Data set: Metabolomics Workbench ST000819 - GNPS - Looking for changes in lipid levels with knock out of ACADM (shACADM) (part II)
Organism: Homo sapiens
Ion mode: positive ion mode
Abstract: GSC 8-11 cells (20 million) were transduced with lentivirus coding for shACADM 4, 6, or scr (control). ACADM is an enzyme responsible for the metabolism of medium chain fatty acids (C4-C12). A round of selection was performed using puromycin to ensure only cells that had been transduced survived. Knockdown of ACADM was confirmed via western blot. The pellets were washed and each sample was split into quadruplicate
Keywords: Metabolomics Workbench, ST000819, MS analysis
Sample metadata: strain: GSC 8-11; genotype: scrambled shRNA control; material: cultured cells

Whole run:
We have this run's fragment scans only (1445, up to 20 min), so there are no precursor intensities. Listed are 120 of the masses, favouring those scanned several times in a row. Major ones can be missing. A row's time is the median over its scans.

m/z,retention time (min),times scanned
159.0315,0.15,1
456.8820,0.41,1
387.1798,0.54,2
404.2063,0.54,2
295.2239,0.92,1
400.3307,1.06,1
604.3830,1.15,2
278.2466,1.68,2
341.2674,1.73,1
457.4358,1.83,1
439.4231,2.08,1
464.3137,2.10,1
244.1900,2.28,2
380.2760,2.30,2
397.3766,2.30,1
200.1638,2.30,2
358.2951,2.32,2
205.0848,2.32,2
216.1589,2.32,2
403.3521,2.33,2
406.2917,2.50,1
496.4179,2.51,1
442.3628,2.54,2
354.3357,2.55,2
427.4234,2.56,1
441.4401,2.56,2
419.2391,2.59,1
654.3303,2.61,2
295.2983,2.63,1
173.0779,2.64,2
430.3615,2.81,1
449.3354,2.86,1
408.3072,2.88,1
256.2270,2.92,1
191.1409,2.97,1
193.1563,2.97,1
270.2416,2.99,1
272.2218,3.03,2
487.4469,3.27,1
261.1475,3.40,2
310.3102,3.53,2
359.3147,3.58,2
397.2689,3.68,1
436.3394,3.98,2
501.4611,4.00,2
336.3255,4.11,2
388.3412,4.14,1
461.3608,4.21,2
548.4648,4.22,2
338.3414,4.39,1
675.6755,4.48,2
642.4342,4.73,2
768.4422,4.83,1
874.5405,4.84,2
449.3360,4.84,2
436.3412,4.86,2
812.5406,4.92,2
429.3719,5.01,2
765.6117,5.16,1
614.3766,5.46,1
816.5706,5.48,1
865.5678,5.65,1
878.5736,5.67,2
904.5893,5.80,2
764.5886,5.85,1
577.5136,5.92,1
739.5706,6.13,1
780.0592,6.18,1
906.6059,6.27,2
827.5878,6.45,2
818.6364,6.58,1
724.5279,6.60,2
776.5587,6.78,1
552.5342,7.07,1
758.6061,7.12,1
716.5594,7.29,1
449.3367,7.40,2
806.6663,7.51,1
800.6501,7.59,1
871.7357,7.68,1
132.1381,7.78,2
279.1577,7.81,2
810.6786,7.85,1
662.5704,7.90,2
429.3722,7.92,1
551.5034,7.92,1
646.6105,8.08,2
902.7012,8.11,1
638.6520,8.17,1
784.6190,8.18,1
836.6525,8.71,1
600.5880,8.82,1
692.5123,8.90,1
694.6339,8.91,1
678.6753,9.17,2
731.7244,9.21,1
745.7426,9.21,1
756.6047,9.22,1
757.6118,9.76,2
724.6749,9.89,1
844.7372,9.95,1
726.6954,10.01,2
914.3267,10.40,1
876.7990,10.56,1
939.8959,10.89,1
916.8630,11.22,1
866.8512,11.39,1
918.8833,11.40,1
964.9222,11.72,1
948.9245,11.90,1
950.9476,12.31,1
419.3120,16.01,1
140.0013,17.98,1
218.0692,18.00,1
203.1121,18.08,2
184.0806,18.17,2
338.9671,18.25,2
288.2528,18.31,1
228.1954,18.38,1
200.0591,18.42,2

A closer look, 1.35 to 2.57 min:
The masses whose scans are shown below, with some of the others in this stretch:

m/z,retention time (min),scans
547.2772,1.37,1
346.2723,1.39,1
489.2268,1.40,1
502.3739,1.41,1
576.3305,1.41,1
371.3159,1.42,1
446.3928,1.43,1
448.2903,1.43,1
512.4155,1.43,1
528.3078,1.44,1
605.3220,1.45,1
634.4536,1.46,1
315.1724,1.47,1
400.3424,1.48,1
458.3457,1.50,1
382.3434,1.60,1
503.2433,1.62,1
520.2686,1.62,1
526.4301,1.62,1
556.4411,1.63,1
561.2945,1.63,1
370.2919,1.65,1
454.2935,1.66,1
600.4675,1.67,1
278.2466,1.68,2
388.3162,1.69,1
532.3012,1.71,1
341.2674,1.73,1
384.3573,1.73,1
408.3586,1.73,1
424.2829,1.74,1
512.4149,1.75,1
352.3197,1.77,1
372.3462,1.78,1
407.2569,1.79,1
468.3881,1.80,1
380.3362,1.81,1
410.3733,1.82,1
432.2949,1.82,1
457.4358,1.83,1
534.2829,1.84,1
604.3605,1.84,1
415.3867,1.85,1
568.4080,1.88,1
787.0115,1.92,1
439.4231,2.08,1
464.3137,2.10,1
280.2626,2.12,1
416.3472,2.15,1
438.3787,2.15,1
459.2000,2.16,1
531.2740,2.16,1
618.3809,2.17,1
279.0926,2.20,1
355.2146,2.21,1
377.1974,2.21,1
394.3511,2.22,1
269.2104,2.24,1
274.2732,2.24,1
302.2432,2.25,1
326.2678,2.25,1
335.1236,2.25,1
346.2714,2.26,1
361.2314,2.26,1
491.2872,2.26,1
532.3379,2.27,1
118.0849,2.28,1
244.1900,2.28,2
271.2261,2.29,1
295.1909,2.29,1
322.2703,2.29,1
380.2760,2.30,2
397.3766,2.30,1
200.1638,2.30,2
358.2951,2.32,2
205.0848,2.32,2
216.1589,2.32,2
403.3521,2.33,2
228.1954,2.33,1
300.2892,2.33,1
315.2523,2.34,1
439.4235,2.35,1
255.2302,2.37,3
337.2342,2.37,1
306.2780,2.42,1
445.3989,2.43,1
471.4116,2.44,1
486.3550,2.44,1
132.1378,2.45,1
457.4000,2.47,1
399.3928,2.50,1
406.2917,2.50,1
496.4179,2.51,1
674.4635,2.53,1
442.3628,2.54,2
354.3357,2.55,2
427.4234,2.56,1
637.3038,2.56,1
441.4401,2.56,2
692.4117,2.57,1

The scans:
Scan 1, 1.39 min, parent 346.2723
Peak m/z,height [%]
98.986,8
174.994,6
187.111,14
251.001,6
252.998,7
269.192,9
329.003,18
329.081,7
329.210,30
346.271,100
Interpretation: Tentative composition C20H37NNaO2+. Another ion of the same compound would help confirm this.

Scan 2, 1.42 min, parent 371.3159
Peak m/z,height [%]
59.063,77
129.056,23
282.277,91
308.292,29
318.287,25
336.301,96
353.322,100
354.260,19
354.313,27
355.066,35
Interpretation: No formula scored well. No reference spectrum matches.

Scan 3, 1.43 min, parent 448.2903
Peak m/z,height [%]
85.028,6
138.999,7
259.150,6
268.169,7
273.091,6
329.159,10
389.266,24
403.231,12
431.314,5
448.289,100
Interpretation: Losses from the precursor: C2H7N to 403.231. Fragments with one fitting formula: 85.028 C4H5O2+. No formula scored well. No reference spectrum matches.

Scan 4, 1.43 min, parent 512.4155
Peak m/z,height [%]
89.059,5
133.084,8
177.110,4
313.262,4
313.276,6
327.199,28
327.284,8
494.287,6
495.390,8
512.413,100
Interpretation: Tentative composition C26H58NO8+. This spectrum alone may not be enough to confirm it.

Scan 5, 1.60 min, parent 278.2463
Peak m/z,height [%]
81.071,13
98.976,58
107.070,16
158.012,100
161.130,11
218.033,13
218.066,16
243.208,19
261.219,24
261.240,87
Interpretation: Losses from the precursor: NH3 to 261.219, H2O + NH3 to 243.208. No formula scored well. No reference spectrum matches.

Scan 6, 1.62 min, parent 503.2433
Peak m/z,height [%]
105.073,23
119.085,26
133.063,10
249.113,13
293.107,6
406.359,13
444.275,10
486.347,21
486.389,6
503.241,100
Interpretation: No formula scored well. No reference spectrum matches.

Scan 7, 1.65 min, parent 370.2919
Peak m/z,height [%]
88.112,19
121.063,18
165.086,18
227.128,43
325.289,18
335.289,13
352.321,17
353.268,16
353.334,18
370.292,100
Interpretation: Tentative composition C21H40NO4+. This spectrum alone may not be enough to confirm it.

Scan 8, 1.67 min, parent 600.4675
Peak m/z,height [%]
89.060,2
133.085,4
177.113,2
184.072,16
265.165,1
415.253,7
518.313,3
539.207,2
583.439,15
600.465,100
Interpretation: Losses from the precursor: NH3 to 583.439. Fragments with one fitting formula: 89.060 C4H9O2+. No formula scored well. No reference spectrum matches.

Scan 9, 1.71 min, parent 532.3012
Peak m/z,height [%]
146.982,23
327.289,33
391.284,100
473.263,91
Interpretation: Losses from the precursor: C2H8NO4P to 391.284. Formula candidates: C24H48NNaO8P+ 0.21. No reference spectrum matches.

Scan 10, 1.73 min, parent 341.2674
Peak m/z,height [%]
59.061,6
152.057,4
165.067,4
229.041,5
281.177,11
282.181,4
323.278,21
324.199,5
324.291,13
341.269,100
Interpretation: Fragments with one fitting formula: 59.061 C2H7N2+. No formula scored well. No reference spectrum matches.

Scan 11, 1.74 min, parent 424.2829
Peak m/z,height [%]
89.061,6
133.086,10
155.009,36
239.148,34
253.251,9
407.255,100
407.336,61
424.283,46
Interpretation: Losses from the precursor: NH3 to 407.255. Fragments with one fitting formula: 133.086 C6H13O3+. No formula scored well. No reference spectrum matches.

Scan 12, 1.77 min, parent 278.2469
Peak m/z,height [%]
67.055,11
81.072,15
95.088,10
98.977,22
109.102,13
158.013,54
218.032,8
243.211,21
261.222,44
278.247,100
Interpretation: Tentative composition C18H32NO+.

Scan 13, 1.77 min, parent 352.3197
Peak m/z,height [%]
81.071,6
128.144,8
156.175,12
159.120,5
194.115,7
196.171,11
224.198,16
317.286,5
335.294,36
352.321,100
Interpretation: Ion formula C22H42NO2+; adduct and structure open. A better scan would help confirm this. (p = 0.90).
Assigned peaks:
128.144 = C8H18N+
156.175 = C10H22N+
196.171 = C12H22NO+
335.294 = C22H39O2+
352.321 = C22H42NO2+ precursor

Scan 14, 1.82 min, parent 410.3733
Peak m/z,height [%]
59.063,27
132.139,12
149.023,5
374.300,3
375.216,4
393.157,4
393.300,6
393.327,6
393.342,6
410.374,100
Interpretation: Fragments with one fitting formula: 132.139 C7H18NO+. No formula scored well. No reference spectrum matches.

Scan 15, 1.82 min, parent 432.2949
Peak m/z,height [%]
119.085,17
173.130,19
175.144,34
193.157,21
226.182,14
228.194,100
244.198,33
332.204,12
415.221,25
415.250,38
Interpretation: Fragments with one fitting formula: 119.085 C9H11+. No formula scored well. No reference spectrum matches.

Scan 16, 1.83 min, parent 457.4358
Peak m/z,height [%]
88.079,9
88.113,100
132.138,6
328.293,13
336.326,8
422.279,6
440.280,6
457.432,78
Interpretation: Fragments with one fitting formula: 132.138 C7H18NO+, 88.113 C5H14N+. Formula candidates: C27H57N2O3+ 0.11. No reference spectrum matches.

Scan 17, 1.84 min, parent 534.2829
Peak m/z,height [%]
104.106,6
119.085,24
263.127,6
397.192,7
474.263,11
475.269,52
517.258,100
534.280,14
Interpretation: Losses from the precursor: NH3 to 517.258, C2H4O2 to 474.263. Fragments with one fitting formula: 119.085 C9H11+, 104.106 C5H14NO+. No formula scored well. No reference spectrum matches.

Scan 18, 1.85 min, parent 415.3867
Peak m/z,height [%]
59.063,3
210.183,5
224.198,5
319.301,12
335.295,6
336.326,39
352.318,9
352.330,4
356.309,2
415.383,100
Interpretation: Formula candidates: C24H51N2O3+ 0.10. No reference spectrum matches.

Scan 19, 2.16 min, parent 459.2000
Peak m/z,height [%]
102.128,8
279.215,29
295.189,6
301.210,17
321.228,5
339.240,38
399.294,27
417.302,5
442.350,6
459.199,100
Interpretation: Fragments with one fitting formula: 102.128 C6H16N+. No formula scored well. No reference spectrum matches.

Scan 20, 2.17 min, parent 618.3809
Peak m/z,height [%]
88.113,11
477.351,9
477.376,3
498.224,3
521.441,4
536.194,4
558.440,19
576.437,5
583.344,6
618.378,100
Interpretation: Losses from the precursor: H2O + NH3 to 583.344. Fragments with one fitting formula: 88.113 C5H14N+. No formula scored well. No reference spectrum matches.

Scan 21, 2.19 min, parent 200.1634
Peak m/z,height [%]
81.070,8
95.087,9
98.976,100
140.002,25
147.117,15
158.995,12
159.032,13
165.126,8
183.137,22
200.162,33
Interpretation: Tentative composition C11H22NO2+. This spectrum alone may not be enough to confirm it. Some main peaks are unassigned, so the spectrum may be mixed.

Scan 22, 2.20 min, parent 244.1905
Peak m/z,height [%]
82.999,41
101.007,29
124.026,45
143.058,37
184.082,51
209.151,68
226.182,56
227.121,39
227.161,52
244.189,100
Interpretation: Ion formula C13H26NO3+; adduct and structure open. A better scan would help confirm this.

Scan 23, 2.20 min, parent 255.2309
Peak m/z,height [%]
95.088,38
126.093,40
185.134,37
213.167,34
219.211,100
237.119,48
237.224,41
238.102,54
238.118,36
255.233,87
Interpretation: Ion formula C16H31O2+; adduct and structure open.

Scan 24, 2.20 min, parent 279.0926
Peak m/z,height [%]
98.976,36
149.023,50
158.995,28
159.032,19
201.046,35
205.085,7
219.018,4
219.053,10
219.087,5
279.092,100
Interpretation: Ion formula C18H16OP+; adduct and structure open.

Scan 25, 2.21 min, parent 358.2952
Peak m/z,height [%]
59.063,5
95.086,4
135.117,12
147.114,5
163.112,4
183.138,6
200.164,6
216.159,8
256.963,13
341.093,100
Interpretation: Tentative composition C20H40NO4+. This spectrum alone may not be enough to confirm it. Some main peaks are unassigned, so the spectrum may be mixed.

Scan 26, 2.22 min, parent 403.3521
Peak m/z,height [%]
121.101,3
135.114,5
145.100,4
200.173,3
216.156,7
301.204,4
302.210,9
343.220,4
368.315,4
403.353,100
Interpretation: Losses from the precursor: H2O + NH3 to 368.315. Fragments with one fitting formula: 121.101 C9H13+. No formula scored well. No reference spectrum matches.

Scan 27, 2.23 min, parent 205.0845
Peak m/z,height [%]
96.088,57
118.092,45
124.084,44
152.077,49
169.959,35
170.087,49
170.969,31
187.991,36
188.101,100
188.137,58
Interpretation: No formula scored well. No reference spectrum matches.

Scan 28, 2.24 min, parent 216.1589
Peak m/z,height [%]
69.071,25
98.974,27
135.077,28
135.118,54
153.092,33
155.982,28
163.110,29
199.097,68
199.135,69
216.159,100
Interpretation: Ion formula C11H22NO3+; adduct and structure open.

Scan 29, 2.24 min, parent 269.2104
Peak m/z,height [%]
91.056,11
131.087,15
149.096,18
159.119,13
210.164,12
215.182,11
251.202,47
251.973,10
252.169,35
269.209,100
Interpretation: Ion formula C16H29O3+; adduct and structure open.

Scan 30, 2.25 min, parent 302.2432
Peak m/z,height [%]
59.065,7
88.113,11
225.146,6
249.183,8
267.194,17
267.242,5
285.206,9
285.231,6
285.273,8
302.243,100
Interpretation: Fragments with one fitting formula: 88.113 C5H14N+. Formula candidates: C15H32N3O3+ 0.61. Top candidate: [M+H]+ of C15H31N3O3. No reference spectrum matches.

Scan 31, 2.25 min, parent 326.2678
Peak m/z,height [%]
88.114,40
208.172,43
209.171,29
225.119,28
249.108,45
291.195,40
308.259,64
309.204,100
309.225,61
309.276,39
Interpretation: Tentative composition C19H36NO3+. Some main peaks are unassigned, so the spectrum may be mixed.

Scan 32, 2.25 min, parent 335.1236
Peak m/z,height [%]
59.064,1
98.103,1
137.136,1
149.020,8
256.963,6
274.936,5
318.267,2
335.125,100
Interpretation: Ion formula C19H20NaO4+; adduct and structure open. Another ion of the same compound would help confirm this.

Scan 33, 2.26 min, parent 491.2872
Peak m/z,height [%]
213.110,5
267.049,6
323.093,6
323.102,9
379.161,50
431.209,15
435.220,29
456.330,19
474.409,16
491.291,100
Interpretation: Tentative composition C28H40N2NaO4+. (p = 0.56).
Assigned peaks:
213.110 = C9H18NaO4+
267.049 = C13H10NNaO4+•
323.102 = C16H16N2NaO4+
379.161 = C20H24N2NaO4+
491.291 = C28H40N2NaO4+ precursor

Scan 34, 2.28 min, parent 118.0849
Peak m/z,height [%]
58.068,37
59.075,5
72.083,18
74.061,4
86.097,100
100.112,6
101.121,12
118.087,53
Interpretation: Ion formula C5H12NO2+; adduct and structure open.

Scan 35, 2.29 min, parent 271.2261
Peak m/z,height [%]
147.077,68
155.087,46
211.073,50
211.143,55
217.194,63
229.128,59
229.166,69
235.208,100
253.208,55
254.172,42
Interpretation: Tentative composition C16H31O3+.

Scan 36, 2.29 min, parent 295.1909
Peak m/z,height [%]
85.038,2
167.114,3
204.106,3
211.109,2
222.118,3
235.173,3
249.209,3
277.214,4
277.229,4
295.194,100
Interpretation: No formula scored well. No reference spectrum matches.

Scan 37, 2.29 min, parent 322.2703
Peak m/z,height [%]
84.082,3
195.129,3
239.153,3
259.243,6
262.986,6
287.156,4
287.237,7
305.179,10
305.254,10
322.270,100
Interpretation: Ion formula C18H37NNaO2+; adduct and structure open. Another ion of the same compound would help confirm this.

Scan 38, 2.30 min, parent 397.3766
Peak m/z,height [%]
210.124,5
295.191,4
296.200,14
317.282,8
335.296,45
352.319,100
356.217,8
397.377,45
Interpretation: Losses from the precursor: C2H7N to 352.319. Formula candidates: C24H49N2O2+ 0.08. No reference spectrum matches.

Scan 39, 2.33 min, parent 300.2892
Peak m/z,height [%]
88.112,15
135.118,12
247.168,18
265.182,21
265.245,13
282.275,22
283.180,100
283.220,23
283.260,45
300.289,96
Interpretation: Likely formula C18H37NO2 ([M+H]+, ion C18H38NO2+).

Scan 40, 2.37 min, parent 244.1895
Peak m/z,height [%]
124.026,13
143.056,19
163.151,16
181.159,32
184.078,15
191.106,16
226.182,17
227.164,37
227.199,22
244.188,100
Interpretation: Losses from the precursor: NH3 to 227.164. No formula scored well. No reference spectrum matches.

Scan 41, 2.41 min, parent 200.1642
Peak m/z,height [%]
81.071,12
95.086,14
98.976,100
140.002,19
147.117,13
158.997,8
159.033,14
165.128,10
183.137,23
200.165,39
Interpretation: Tentative composition C11H22NO2+. This spectrum alone may not be enough to confirm it. Some main peaks are unassigned, so the spectrum may be mixed.

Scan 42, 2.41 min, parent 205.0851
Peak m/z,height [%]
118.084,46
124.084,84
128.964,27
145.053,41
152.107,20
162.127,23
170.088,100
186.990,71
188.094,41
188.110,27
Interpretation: No formula scored well. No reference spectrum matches.

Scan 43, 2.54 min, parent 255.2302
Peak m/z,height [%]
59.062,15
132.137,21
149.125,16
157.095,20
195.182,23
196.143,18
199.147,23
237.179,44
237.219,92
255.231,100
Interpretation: Probably FA 16:1, C16H30O2, as [M+H]+.

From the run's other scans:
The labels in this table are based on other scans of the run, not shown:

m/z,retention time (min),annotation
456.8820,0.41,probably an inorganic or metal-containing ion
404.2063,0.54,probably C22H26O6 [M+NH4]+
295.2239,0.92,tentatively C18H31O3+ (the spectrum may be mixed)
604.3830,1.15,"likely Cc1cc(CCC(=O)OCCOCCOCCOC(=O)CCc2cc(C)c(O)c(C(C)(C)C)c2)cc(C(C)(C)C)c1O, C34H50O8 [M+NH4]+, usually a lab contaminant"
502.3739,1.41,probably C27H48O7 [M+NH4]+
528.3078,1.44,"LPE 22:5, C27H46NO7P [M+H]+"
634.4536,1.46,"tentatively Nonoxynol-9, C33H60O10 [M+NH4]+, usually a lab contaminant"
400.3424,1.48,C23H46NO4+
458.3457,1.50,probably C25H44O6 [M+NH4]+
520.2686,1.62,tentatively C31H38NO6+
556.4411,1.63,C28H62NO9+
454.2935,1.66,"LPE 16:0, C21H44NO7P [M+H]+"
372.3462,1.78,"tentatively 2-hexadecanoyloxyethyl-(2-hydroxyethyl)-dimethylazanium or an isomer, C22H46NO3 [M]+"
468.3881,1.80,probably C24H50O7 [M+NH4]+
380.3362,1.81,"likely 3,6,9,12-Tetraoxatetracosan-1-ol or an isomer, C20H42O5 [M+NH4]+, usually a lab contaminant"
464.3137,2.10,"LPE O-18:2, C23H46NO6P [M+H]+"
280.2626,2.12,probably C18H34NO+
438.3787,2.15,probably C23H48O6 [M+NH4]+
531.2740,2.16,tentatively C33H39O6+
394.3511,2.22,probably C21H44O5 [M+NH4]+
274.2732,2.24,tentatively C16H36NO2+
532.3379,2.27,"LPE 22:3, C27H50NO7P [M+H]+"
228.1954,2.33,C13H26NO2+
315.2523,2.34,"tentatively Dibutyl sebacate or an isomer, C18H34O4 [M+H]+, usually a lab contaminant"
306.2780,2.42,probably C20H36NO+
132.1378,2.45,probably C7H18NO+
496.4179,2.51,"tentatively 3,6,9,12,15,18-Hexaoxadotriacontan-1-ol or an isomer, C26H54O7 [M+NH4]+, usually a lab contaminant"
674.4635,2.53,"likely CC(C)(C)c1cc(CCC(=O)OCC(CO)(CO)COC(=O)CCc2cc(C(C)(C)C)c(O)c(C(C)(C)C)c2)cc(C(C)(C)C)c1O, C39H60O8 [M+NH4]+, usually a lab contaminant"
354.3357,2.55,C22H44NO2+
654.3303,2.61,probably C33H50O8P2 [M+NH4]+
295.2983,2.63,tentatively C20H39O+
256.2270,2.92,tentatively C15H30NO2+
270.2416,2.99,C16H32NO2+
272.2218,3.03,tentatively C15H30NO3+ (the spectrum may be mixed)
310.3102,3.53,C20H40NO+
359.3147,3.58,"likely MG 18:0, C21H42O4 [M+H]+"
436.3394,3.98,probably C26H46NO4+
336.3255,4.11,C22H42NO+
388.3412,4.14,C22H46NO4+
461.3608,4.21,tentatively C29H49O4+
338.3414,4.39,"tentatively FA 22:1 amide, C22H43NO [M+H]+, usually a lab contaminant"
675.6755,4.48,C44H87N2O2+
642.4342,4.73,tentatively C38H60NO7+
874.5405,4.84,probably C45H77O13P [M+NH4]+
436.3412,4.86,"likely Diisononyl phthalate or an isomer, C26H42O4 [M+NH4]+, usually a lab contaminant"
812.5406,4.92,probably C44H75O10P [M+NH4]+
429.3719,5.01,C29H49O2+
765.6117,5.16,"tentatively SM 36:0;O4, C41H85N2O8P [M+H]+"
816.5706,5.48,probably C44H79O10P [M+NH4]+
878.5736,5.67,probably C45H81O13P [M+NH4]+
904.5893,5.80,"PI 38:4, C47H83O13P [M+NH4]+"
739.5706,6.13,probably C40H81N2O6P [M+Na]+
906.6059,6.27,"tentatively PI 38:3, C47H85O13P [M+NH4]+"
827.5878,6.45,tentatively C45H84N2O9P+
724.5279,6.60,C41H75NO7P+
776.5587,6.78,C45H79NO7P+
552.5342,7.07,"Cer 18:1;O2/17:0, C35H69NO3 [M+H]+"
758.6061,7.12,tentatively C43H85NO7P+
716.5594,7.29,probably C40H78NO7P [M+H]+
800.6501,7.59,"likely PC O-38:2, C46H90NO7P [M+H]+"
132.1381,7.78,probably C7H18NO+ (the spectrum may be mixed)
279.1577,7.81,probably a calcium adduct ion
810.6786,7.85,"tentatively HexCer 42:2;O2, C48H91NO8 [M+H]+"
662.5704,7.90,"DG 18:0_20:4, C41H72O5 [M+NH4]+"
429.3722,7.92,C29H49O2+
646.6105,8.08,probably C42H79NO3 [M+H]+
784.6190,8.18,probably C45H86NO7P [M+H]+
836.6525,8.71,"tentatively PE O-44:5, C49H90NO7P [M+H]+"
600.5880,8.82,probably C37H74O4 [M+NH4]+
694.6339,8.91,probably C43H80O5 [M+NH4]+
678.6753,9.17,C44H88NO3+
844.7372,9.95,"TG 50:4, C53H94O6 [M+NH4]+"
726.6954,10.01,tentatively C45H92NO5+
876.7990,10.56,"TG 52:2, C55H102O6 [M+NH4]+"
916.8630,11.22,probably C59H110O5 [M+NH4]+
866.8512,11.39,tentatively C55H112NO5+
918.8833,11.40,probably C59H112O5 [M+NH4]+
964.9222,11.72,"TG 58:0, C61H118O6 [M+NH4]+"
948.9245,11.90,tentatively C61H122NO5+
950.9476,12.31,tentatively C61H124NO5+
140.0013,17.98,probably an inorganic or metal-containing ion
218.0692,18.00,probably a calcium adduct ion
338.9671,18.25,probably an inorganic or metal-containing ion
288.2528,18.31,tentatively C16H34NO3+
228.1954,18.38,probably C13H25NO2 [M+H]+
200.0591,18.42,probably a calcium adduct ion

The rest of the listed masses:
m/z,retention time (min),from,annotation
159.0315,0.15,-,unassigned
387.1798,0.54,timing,probably [M+H]+ of the molecule that gives 404.2063 (C22H26O6)
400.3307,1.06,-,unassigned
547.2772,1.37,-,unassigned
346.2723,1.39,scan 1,tentatively C20H37NNaO2+
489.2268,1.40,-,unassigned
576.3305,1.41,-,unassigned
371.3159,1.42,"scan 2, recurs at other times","unassigned (perhaps background, or a peak's tail)"
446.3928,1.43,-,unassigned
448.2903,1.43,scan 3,unassigned
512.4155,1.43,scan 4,tentatively C26H58NO8+
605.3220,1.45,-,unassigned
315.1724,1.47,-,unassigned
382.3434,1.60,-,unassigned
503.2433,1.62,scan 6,unassigned
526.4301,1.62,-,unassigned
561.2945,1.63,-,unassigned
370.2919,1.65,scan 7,tentatively C21H40NO4+
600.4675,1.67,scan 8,unassigned
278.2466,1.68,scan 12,tentatively C18H32NO+
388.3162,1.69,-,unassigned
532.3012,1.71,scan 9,unassigned
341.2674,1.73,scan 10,unassigned
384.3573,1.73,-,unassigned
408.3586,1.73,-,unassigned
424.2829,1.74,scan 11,unassigned
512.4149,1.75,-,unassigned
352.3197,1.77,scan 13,probably C22H42NO2+
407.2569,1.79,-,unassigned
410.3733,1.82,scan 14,unassigned
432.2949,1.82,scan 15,unassigned
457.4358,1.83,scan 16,unassigned
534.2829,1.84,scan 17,unassigned
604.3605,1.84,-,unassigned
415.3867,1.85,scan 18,unassigned
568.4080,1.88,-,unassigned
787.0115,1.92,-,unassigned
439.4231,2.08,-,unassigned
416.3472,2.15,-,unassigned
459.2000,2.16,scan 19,unassigned
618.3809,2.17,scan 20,unassigned
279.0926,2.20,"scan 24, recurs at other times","probably C18H16OP+ (perhaps background, or a peak's tail)"
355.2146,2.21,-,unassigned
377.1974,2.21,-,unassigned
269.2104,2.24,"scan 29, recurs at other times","probably C16H29O3+ (perhaps background, or a peak's tail)"
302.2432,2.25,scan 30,unassigned
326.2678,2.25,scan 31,tentatively C19H36NO3+ (the spectrum may be mixed)
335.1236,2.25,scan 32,probably C19H20NaO4+
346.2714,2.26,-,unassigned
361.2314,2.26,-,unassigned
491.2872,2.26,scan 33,tentatively C28H40N2NaO4+
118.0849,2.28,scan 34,probably C5H12NO2+
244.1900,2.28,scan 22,probably C13H26NO3+
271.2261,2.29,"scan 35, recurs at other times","tentatively C16H31O3+ (perhaps background, or a peak's tail)"
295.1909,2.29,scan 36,unassigned
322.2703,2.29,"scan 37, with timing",probably [M+Na]+ of the molecule that gives 300.2892 (C18H37NO2)
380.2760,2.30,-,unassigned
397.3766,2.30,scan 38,unassigned
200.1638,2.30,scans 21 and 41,tentatively C11H22NO2+ (the spectrum may be mixed)
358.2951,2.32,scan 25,tentatively C20H40NO4+ (the spectrum may be mixed)
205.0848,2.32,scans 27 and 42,unassigned
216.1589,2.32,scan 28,probably C11H22NO3+
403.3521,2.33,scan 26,unassigned
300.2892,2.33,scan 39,probably C18H37NO2 [M+H]+
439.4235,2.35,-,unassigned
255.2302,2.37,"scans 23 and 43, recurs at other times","likely FA 16:1, C16H30O2 [M+H]+ (perhaps background, or a peak's tail)"
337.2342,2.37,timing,"probably [M+Na]+ of the molecule that gives 315.2523 (tentatively Dibutyl sebacate or an isomer), usually a lab contaminant"
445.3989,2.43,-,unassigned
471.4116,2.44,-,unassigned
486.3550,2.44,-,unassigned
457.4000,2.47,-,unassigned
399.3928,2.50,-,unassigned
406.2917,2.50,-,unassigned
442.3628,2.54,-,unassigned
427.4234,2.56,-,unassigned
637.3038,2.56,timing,probably [M+H]+ of the molecule that gives 654.3303 (C33H50O8P2)
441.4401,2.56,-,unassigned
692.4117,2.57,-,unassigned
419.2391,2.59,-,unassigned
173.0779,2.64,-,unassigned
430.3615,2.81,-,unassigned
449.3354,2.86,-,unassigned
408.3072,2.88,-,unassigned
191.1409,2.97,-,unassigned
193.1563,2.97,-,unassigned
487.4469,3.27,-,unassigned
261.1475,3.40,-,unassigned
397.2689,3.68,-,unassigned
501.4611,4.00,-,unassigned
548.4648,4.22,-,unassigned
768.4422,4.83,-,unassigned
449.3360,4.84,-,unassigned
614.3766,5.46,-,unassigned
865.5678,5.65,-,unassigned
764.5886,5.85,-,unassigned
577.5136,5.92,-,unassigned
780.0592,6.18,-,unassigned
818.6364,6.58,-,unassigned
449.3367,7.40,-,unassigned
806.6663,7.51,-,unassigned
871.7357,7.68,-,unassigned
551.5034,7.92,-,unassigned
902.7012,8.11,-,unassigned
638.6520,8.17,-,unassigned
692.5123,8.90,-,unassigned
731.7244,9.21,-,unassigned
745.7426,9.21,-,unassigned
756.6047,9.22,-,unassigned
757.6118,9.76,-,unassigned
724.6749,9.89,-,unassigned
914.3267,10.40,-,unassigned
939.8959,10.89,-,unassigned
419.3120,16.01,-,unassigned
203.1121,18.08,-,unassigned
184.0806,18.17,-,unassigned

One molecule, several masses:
- At 0.54 min, 2 masses probably come from one molecule, C22H26O6: 404.2063 [M+NH4]+ and 387.1798 [M+H]+.
- At 2.33 min, 2 masses probably come from one molecule, C18H37NO2: 300.2892 [M+H]+ and 322.2703 [M+Na]+.
- At 2.34 min, 2 masses probably come from one molecule, tentatively Dibutyl sebacate or an isomer (C18H34O4), usually a lab contaminant: 315.2523 [M+H]+ and 337.2342 [M+Na]+.
- At 2.61 min, 2 masses probably come from one molecule, C33H50O8P2: 654.3303 [M+NH4]+ and 637.3038 [M+H]+.